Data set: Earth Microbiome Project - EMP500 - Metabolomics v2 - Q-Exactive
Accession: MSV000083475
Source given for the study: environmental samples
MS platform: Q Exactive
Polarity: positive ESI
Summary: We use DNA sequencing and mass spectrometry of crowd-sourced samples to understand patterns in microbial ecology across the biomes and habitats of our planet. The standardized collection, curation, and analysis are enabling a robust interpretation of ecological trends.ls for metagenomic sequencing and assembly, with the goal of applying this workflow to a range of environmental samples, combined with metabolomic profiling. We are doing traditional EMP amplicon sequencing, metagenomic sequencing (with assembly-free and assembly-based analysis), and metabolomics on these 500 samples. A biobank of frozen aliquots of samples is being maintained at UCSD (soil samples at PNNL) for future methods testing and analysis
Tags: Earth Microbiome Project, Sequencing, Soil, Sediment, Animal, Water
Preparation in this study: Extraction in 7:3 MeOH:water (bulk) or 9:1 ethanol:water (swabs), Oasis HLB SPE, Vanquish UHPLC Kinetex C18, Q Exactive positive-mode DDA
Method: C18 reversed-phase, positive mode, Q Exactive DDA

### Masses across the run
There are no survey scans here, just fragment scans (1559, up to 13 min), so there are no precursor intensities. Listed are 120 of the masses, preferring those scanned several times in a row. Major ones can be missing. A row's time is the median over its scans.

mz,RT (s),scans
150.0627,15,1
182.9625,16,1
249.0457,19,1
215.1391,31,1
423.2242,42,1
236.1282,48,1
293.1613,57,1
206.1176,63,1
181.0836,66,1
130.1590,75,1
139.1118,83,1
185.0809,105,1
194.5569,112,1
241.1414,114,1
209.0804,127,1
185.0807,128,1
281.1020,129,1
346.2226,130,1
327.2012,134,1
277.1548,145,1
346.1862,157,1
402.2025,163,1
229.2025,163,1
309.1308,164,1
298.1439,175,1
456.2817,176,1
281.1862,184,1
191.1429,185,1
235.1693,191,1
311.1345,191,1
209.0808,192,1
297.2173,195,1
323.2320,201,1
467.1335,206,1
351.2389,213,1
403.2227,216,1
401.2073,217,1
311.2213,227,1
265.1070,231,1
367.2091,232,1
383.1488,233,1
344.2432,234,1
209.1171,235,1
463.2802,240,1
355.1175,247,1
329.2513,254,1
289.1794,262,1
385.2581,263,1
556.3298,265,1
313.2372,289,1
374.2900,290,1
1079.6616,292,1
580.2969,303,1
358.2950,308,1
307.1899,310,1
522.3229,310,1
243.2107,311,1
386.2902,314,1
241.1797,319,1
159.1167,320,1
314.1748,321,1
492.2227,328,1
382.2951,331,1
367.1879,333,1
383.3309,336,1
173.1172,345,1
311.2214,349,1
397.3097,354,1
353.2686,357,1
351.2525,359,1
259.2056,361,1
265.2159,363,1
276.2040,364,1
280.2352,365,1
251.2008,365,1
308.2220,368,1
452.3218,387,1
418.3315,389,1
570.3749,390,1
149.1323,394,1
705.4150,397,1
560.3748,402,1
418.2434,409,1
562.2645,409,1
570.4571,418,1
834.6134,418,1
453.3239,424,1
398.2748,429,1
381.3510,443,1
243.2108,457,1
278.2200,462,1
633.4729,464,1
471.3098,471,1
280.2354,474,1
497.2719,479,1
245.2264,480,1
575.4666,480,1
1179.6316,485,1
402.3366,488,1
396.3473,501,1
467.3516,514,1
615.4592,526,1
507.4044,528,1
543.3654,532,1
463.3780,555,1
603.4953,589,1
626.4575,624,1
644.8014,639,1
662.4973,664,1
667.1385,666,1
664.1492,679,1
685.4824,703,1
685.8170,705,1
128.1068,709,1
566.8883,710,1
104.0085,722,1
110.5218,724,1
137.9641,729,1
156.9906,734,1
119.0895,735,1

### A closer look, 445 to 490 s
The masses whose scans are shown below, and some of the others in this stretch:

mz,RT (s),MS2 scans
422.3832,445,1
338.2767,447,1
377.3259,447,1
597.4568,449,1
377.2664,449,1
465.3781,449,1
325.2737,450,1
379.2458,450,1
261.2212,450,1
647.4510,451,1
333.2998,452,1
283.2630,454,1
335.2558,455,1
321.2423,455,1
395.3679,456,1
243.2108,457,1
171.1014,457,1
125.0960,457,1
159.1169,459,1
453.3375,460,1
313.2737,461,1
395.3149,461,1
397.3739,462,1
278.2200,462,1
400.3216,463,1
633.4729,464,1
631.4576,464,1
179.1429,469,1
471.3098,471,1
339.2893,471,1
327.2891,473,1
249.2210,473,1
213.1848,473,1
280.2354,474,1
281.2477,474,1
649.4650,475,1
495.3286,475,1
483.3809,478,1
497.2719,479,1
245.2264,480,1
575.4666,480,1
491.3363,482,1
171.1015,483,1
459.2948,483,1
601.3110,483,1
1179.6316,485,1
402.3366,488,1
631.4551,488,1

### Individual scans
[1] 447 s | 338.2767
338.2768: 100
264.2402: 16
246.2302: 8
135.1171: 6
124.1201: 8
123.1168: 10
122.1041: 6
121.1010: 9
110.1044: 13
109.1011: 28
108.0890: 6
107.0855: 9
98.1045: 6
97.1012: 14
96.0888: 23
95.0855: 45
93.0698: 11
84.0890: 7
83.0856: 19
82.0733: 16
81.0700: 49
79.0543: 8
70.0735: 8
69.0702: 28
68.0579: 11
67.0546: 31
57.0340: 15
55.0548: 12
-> A weak lead: MG 18:2, C21H38O4, [M+H-H2O]+. What was isolated is the M+1 isotope of that ion. (p = 0.65)

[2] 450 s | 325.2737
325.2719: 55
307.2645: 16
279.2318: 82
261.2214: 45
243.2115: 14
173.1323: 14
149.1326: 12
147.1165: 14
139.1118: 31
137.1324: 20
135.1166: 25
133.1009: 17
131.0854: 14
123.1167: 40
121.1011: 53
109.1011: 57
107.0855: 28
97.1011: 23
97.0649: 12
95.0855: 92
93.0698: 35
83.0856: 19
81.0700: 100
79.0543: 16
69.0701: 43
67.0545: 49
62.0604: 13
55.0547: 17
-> Ion C20H37O3+, likely [M+H]+ of C20H36O3; structure open. (p = 0.84). Class: Fatty Acyls.
Peak assignments: 55.0547: C4H7+ | 67.0545: C5H7+ | 69.0701: C5H9+ | 79.0543: C6H7+ | 81.0700: C6H9+ | 83.0856: C6H11+ | 93.0698: C7H9+ | 95.0855: C7H11+ | 97.0649: C6H9O+ | 97.1011: C7H13+ | 107.0855: C8H11+ | 109.1011: C8H13+ | 121.1011: C9H13+ | 123.1167: C9H15+ | 131.0854: C10H11+ | 133.1009: C10H13+ | 135.1166: C10H15+ | 137.1324: C10H17+ | 139.1118: C9H15O+ | 147.1165: C11H15+ | 149.1326: C11H17+ | 173.1323: C13H17+ | 243.2115: C18H27+ | 261.2214: C18H29O+ | 279.2318: C18H31O2+ loss of C2H6O | 325.2719: C20H37O3+ (precursor)

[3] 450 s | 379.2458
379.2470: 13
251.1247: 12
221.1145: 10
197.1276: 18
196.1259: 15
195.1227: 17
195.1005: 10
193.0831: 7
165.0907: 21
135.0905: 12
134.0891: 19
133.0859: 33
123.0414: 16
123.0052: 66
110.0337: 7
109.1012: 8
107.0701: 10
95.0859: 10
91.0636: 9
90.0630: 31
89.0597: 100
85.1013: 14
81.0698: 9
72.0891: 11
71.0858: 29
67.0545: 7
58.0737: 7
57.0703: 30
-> Small ions: 133.0859 C6H13O3+, 109.1012 C8H13+, 107.0701 C4H11O3+, 95.0859 C7H11+, 89.0597 C4H9O2+, 85.1013 C6H13+, 81.0698 C6H9+, 71.0858 C5H11+, 67.0545 C5H7+, 57.0703 C4H9+. Often a marker: 133.0859 (polyethylene glycol unit), 89.0597 (polyethylene glycol unit); isomers are possible. No formula scored well. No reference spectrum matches.

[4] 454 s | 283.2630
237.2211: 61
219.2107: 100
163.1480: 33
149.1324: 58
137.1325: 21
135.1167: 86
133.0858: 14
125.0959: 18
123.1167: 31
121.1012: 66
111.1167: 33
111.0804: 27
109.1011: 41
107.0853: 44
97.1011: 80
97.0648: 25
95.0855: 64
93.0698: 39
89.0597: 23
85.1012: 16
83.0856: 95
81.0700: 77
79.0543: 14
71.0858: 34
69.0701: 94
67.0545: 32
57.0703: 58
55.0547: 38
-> Level 3: C18H34O2 | [M+H]+ | FA 18:1 or isomer. Compound class: fatty acid.
Peak assignments: 55.0547: C4H7+ | 57.0703: C4H9+ | 67.0545: C5H7+ | 69.0701: C5H9+ | 71.0858: C5H11+ | 79.0543: C6H7+ | 81.0700: C6H9+ | 83.0856: C6H11+ | 85.1012: C6H13+ | 93.0698: C7H9+ | 95.0855: C7H11+ | 97.0648: C6H9O+ | 97.1011: C7H13+ | 107.0853: C8H11+ | 109.1011: C8H13+ | 111.0804: C7H11O+ | 111.1167: C8H15+ | 121.1012: C9H13+ | 123.1167: C9H15+ | 125.0959: C8H13O+ | 135.1167: C10H15+ | 137.1325: C10H17+ | 149.1324: C11H17+ | 219.2107: C16H27+

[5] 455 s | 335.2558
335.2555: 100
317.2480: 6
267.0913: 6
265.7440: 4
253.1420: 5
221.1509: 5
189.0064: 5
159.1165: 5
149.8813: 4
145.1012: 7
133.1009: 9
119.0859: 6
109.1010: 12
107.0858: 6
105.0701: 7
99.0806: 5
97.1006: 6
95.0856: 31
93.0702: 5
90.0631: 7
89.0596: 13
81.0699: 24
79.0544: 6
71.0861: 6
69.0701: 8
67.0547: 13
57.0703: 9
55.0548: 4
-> Ion formula C19H36NaO3+; adduct and structure open. Another ion of the same compound would help confirm this. (p = 0.90).
Peak assignments: 55.0548: C4H7+ | 57.0703: C4H9+ | 67.0547: C5H7+ | 69.0701: C5H9+ | 71.0861: C5H11+ | 79.0544: C6H7+ | 81.0699: C6H9+ | 93.0702: C7H9+ | 95.0856: C7H11+ | 97.1006: C7H13+ | 99.0806: C6H11O+ | 105.0701: C8H9+ | 107.0858: C8H11+ | 109.1010: C8H13+ | 119.0859: C9H11+ | 133.1009: C10H13+ | 145.1012: C11H13+ | 159.1165: C12H15+ | 221.1509: C12H22NaO2+ | 335.2555: C19H36NaO3+ (precursor)

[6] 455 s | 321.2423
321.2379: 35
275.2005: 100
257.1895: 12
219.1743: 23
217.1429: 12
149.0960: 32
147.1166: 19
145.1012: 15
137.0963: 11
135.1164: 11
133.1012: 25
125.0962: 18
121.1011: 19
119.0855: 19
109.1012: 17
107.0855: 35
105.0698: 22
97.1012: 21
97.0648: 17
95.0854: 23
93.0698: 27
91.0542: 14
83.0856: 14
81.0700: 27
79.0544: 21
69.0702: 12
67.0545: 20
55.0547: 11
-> A weak lead: FA 18:4;O ethyl ester, C20H32O3, [M+H]+. (p = 0.60).
Peak assignments: 55.0547: C4H7+ | 67.0545: C5H7+ | 69.0702: C5H9+ | 79.0544: C6H7+ | 81.0700: C6H9+ | 83.0856: C6H11+ | 91.0542: C7H7+ | 93.0698: C7H9+ | 95.0854: C7H11+ | 97.0648: C6H9O+ | 97.1012: C7H13+ | 105.0698: C8H9+ | 107.0855: C8H11+ | 109.1012: C8H13+ | 119.0855: C9H11+ | 121.1011: C9H13+ | 125.0962: C8H13O+ | 133.1012: C10H13+ | 135.1164: C10H15+ | 137.0963: C9H13O+ | 145.1012: C11H13+ | 147.1166: C11H15+ | 149.0960: C10H13O+ | 219.1743: C15H23O+ | 257.1895: C18H25O+ | 275.2005: C18H27O2+ loss of C2H6O

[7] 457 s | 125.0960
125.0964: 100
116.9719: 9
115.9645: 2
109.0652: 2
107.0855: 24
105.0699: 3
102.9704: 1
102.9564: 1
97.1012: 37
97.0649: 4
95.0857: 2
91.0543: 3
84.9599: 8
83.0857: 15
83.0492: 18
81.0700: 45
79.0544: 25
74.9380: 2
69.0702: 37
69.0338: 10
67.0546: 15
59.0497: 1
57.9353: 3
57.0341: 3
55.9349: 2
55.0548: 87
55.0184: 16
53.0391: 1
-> Ion C8H13O+, likely [M+H]+ of C8H12O; structure open. (p = 0.79).
Peak assignments: 55.0184: C3H3O+ loss of C5H10 | 55.0548: C4H7+ loss of C4H6O | 67.0546: C5H7+ loss of C3H6O | 69.0338: C4H5O+ loss of C4H8 | 69.0702: C5H9+ loss of C3H4O | 79.0544: C6H7+ loss of C2H6O | 81.0700: C6H9+ loss of C2H4O | 83.0492: C5H7O+ loss of C3H6 | 83.0857: C6H11+ loss of C2H2O | 97.0649: C6H9O+ loss of C2H4 | 97.1012: C7H13+ loss of CO | 107.0855: C8H11+ loss of H2O | 125.0964: C8H13O+ (precursor)

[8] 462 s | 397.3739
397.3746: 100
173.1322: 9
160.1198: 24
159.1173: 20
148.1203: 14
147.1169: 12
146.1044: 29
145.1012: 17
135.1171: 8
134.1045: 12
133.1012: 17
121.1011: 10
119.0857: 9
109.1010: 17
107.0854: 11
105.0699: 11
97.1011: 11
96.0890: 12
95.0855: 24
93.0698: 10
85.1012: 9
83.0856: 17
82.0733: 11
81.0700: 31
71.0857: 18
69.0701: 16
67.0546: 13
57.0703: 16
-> Small ions: 173.1322 C13H17+, 147.1169 C11H15+, 145.1012 C11H13+, 135.1171 C10H15+, 133.1012 C10H13+, 121.1011 C9H13+, 119.0857 C9H11+, 109.1010 C8H13+, 107.0854 C8H11+, 105.0699 C8H9+, 97.1011 C7H13+, 95.0855 C7H11+, 93.0698 C7H9+, 85.1012 C6H13+, 83.0856 C6H11+, 81.0700 C6H9+, 71.0857 C5H11+, 69.0701 C5H9+, 67.0546 C5H7+, 57.0703 C4H9+. No formula scored well. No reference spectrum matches.

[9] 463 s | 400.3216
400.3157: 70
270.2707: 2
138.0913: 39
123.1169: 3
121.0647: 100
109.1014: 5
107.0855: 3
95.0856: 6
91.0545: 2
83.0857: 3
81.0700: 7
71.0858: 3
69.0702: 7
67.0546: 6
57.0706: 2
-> FA 18:2 amide of tyramine, C26H41NO2, [M+H]+ (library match). The isomer *NCc1cccc(OC)c1 with * = one 18:2 acyl chain fits about as well. (N-acyl amide).
Peak assignments: 81.0700: C6H9+ | 83.0857: C6H11+ | 91.0545: C7H7+ | 95.0856: C7H11+ | 107.0855: C8H11+ | 109.1014: C8H13+ | 121.0647: C8H9O+ | 123.1169: C9H15+ | 138.0913: C8H12NO+

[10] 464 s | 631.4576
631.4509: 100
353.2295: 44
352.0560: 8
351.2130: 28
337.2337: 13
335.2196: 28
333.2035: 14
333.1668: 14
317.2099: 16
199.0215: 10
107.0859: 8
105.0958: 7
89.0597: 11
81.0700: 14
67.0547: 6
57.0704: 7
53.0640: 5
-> Small ions: 107.0859 C8H11+, 89.0597 C4H9O2+, 81.0700 C6H9+. Often a marker: 89.0597 (polyethylene glycol unit); isomers are possible. No formula scored well. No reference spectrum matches.

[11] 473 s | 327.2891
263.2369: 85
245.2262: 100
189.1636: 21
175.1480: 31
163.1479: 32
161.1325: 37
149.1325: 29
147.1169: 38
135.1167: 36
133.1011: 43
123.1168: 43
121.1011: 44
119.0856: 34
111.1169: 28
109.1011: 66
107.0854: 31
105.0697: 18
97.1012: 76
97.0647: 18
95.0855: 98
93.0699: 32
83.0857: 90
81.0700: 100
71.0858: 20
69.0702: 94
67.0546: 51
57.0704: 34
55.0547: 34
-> Ion formula C20H39O3+; adduct and structure open. (p = 0.99).
Peak assignments: 55.0547: C4H7+ | 57.0704: C4H9+ | 67.0546: C5H7+ | 69.0702: C5H9+ | 71.0858: C5H11+ | 81.0700: C6H9+ | 83.0857: C6H11+ | 93.0699: C7H9+ | 95.0855: C7H11+ | 97.0647: C6H9O+ | 97.1012: C7H13+ | 105.0697: C8H9+ | 107.0854: C8H11+ | 109.1011: C8H13+ | 111.1169: C8H15+ | 119.0856: C9H11+ | 121.1011: C9H13+ | 123.1168: C9H15+ | 133.1011: C10H13+ | 135.1167: C10H15+ | 147.1169: C11H15+ | 149.1325: C11H17+ | 161.1325: C12H17+ | 163.1479: C12H19+ | 175.1480: C13H19+ | 245.2262: C18H29+ | 263.2369: C18H31O+

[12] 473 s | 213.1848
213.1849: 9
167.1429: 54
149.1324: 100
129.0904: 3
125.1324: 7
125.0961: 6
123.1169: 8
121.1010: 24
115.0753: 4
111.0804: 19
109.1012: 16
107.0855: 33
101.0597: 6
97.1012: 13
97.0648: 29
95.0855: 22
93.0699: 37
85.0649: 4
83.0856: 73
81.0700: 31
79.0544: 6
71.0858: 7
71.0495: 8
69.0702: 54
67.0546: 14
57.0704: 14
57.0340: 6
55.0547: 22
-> Ion formula C13H25O2+; adduct and structure open. (p = 1.00).
Peak assignments: 55.0547: C4H7+ | 57.0340: C3H5O+ | 57.0704: C4H9+ | 67.0546: C5H7+ | 69.0702: C5H9+ | 71.0495: C4H7O+ | 71.0858: C5H11+ | 79.0544: C6H7+ | 81.0700: C6H9+ | 83.0856: C6H11+ | 93.0699: C7H9+ | 95.0855: C7H11+ | 97.0648: C6H9O+ | 97.1012: C7H13+ | 101.0597: C5H9O2+ | 107.0855: C8H11+ | 109.1012: C8H13+ | 111.0804: C7H11O+ | 123.1169: C9H15+ loss of C4H10O2 | 125.0961: C8H13O+ loss of C5H12O | 125.1324: C9H17+ loss of C4H8O2 | 149.1324: C11H17+ | 167.1429: C11H19O+ loss of C2H6O | 213.1849: C13H25O2+ (precursor)

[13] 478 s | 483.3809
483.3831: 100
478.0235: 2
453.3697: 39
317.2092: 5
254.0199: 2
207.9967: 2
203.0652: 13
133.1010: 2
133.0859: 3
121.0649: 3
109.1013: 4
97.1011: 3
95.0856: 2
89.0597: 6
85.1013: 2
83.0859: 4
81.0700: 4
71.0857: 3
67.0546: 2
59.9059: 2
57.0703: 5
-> Ion formula probably C30H52NaO3+. A better scan would help confirm this. (p = 0.70).
Peak assignments: 57.0703: C4H9+ | 67.0546: C5H7+ | 71.0857: C5H11+ | 81.0700: C6H9+ | 83.0859: C6H11+ | 85.1013: C6H13+ | 95.0856: C7H11+ | 97.1011: C7H13+ | 109.1013: C8H13+ | 121.0649: C8H9O+ | 133.1010: C10H13+ | 317.2092: C18H30NaO3+ | 453.3697: C29H50NaO2+ loss of CH2O | 483.3831: C30H52NaO3+ (precursor)

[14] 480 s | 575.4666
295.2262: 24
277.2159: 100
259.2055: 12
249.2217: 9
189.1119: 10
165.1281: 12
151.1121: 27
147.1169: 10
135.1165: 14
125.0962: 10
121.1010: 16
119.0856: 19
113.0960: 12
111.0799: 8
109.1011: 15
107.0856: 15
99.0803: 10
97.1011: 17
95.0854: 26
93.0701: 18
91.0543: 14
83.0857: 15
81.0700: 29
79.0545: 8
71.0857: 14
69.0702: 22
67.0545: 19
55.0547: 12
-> Ion formula probably C36H63O5+. (p = 0.78).
Peak assignments: 55.0547: C4H7+ | 67.0545: C5H7+ | 69.0702: C5H9+ | 71.0857: C5H11+ | 79.0545: C6H7+ | 81.0700: C6H9+ | 83.0857: C6H11+ | 91.0543: C7H7+ | 93.0701: C7H9+ | 95.0854: C7H11+ | 97.1011: C7H13+ | 99.0803: C6H11O+ | 107.0856: C8H11+ | 109.1011: C8H13+ | 111.0799: C7H11O+ | 113.0960: C7H13O+ | 119.0856: C9H11+ | 121.1010: C9H13+ | 125.0962: C8H13O+ | 135.1165: C10H15+ | 147.1169: C11H15+ | 151.1121: C10H15O+ | 165.1281: C11H17O+ | 189.1119: C9H17O4+ | 249.2217: C17H29O+ | 259.2055: C18H27O+ | 277.2159: C18H29O2+ | 295.2262: C18H31O3+

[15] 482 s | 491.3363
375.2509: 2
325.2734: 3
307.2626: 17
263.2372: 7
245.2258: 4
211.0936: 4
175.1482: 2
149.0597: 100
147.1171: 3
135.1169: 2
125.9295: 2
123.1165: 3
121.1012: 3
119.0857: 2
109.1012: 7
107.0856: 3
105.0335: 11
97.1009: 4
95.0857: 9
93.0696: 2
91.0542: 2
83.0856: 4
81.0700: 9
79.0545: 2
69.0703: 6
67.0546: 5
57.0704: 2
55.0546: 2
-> Ion formula C29H47O6+; adduct and structure open. (p = 0.95).
Peak assignments: 67.0546: C5H7+ | 69.0703: C5H9+ | 81.0700: C6H9+ | 95.0857: C7H11+ | 105.0335: C7H5O+ | 109.1012: C8H13+ | 149.0597: C9H9O2+ | 263.2372: C18H31O+ | 307.2626: C20H35O2+

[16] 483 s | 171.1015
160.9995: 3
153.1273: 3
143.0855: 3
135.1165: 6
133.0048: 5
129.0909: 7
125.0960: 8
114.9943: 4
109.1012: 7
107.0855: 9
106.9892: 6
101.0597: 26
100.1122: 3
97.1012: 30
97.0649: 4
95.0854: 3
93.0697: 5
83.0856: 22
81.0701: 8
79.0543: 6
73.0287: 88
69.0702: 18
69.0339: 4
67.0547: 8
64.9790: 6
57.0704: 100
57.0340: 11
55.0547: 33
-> Ion formula C9H15O3+; adduct and structure open. A better scan would help confirm this. (p = 0.98).
Peak assignments: 55.0547: C4H7+ | 57.0340: C3H5O+ | 57.0704: C4H9+ | 67.0547: C5H7+ | 69.0339: C4H5O+ | 69.0702: C5H9+ | 73.0287: C3H5O2+ loss of C6H10O | 79.0543: C6H7+ loss of C3H8O3 | 81.0701: C6H9+ loss of C3H6O3 | 83.0856: C6H11+ loss of C3H4O3 | 93.0697: C7H9+ loss of C2H6O3 | 97.0649: C6H9O+ loss of C3H6O2 | 97.1012: C7H13+ loss of C2H2O3 | 101.0597: C5H9O2+ loss of C4H6O | 107.0855: C8H11+ loss of CH2O2 + H2O | 109.1012: C8H13+ loss of CH2O3 | 125.0960: C8H13O+ loss of CH2O2 | 129.0909: C7H13O2+ loss of C2H2O

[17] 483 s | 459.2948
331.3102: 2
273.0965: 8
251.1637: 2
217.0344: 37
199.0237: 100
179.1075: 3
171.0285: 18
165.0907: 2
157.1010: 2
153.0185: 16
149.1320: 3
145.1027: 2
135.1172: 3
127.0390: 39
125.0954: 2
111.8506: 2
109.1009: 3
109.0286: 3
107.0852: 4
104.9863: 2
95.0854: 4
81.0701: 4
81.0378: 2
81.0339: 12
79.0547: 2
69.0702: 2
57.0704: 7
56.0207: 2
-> Ion C24H43O8+, likely [M+H]+ of C24H42O8; structure open. (p = 0.94). Class: Carboxylic acids and derivatives.
Ranked candidates for C24H42O8 [M+H]+: tetrabutyl butane-1,2,3,4-tetracarboxylate, CCCCOC(=O)CC(C(=O)OCCCC)C(CC(=O)OCCCC)C(=O)OCCCC 0.37 | tetrakis(2-methylpropyl) butane-1,2,3,4-tetracarboxylate, CC(C)COC(=O)CC(C(=O)OCC(C)C)C(CC(=O)OCC(C)C)C(=O)OCC(C)C 0.13 | tetrabutan-2-yl butane-1,2,3,4-tetracarboxylate, CCC(C)OC(=O)CC(C(=O)OC(C)CC)C(CC(=O)OC(C)CC)C(=O)OC(C)CC 0.04 | tetratert-butyl butane-1,2,3,4-tetracarboxylate, CC(C)(C)OC(=O)CC(C(=O)OC(C)(C)C)C(CC(=O)OC(C)(C)C)C(=O)OC(C)(C)C 0.03 | not listed 0.43
Peak assignments: 57.0704: C4H9+ | 81.0339: C5H5O+ | 127.0390: C6H7O3+ | 153.0185: C7H5O4+ | 171.0285: C7H7O5+ | 199.0237: C8H7O6+ | 217.0344: C8H9O7+ | 273.0965: C12H17O7+

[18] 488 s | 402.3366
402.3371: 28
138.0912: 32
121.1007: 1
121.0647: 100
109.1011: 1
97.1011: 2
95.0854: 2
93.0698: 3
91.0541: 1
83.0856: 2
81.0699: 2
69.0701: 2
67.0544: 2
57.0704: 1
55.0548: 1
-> Ion C26H44NO2+, likely [M+H]+ of C26H43NO2; structure open. (p = 0.94). Class: Phenols.
Peak assignments: 121.0647: C8H9O+ | 138.0912: C8H12NO+ | 402.3371: C26H44NO2+ (precursor)

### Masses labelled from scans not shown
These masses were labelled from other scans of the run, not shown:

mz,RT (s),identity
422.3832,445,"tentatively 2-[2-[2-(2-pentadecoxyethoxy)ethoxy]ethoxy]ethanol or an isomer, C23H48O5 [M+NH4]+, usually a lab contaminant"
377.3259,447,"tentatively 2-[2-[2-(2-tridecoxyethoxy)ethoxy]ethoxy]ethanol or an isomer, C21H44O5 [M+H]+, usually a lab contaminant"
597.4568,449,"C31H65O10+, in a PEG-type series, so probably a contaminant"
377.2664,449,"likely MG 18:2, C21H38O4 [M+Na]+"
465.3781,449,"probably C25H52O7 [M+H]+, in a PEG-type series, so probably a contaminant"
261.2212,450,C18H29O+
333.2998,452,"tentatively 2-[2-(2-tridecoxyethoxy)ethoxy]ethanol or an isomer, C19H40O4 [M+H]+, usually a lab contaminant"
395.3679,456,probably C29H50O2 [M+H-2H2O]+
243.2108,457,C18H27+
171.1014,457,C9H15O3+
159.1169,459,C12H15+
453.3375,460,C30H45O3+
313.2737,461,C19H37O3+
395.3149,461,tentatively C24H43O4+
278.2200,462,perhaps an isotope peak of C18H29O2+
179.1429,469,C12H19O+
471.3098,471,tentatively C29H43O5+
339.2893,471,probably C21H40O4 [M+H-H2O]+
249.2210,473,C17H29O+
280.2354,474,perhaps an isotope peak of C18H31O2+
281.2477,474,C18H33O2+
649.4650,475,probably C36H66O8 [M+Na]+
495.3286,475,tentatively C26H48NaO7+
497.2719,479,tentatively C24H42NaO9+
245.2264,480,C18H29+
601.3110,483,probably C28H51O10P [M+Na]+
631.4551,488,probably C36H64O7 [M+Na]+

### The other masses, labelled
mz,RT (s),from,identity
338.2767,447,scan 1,perhaps an isotope peak of C21H37O3+
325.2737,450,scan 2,probably C20H36O3 [M+H]+
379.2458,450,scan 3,unassigned
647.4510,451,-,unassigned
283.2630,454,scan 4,"tentatively FA 18:1 or an isomer, C18H34O2 [M+H]+"
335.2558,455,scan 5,probably C19H36NaO3+
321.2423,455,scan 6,"tentatively FA 18:4;O ethyl ester, C20H32O3 [M+H]+"
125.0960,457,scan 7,probably C8H12O [M+H]+
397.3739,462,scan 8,unassigned
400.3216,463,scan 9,"putatively FA 18:2 amide of tyramine or an isomer, C26H41NO2 [M+H]+"
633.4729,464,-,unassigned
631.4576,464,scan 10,unassigned
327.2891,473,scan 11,C20H39O3+
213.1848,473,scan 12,C13H25O2+
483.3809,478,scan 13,tentatively C30H52NaO3+
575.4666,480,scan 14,tentatively C36H63O5+
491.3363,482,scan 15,C29H47O6+
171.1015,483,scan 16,probably C9H15O3+
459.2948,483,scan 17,probably C24H42O8 [M+H]+
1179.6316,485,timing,probably [2M+Na]+ of the molecule that gives 601.3110 (C28H51O10P)
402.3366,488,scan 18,probably C26H43NO2 [M+H]+

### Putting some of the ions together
- At 483 s, 2 masses probably come from one molecule, C28H51O10P: 601.3110 [M+Na]+ and 1179.6316 [2M+Na]+.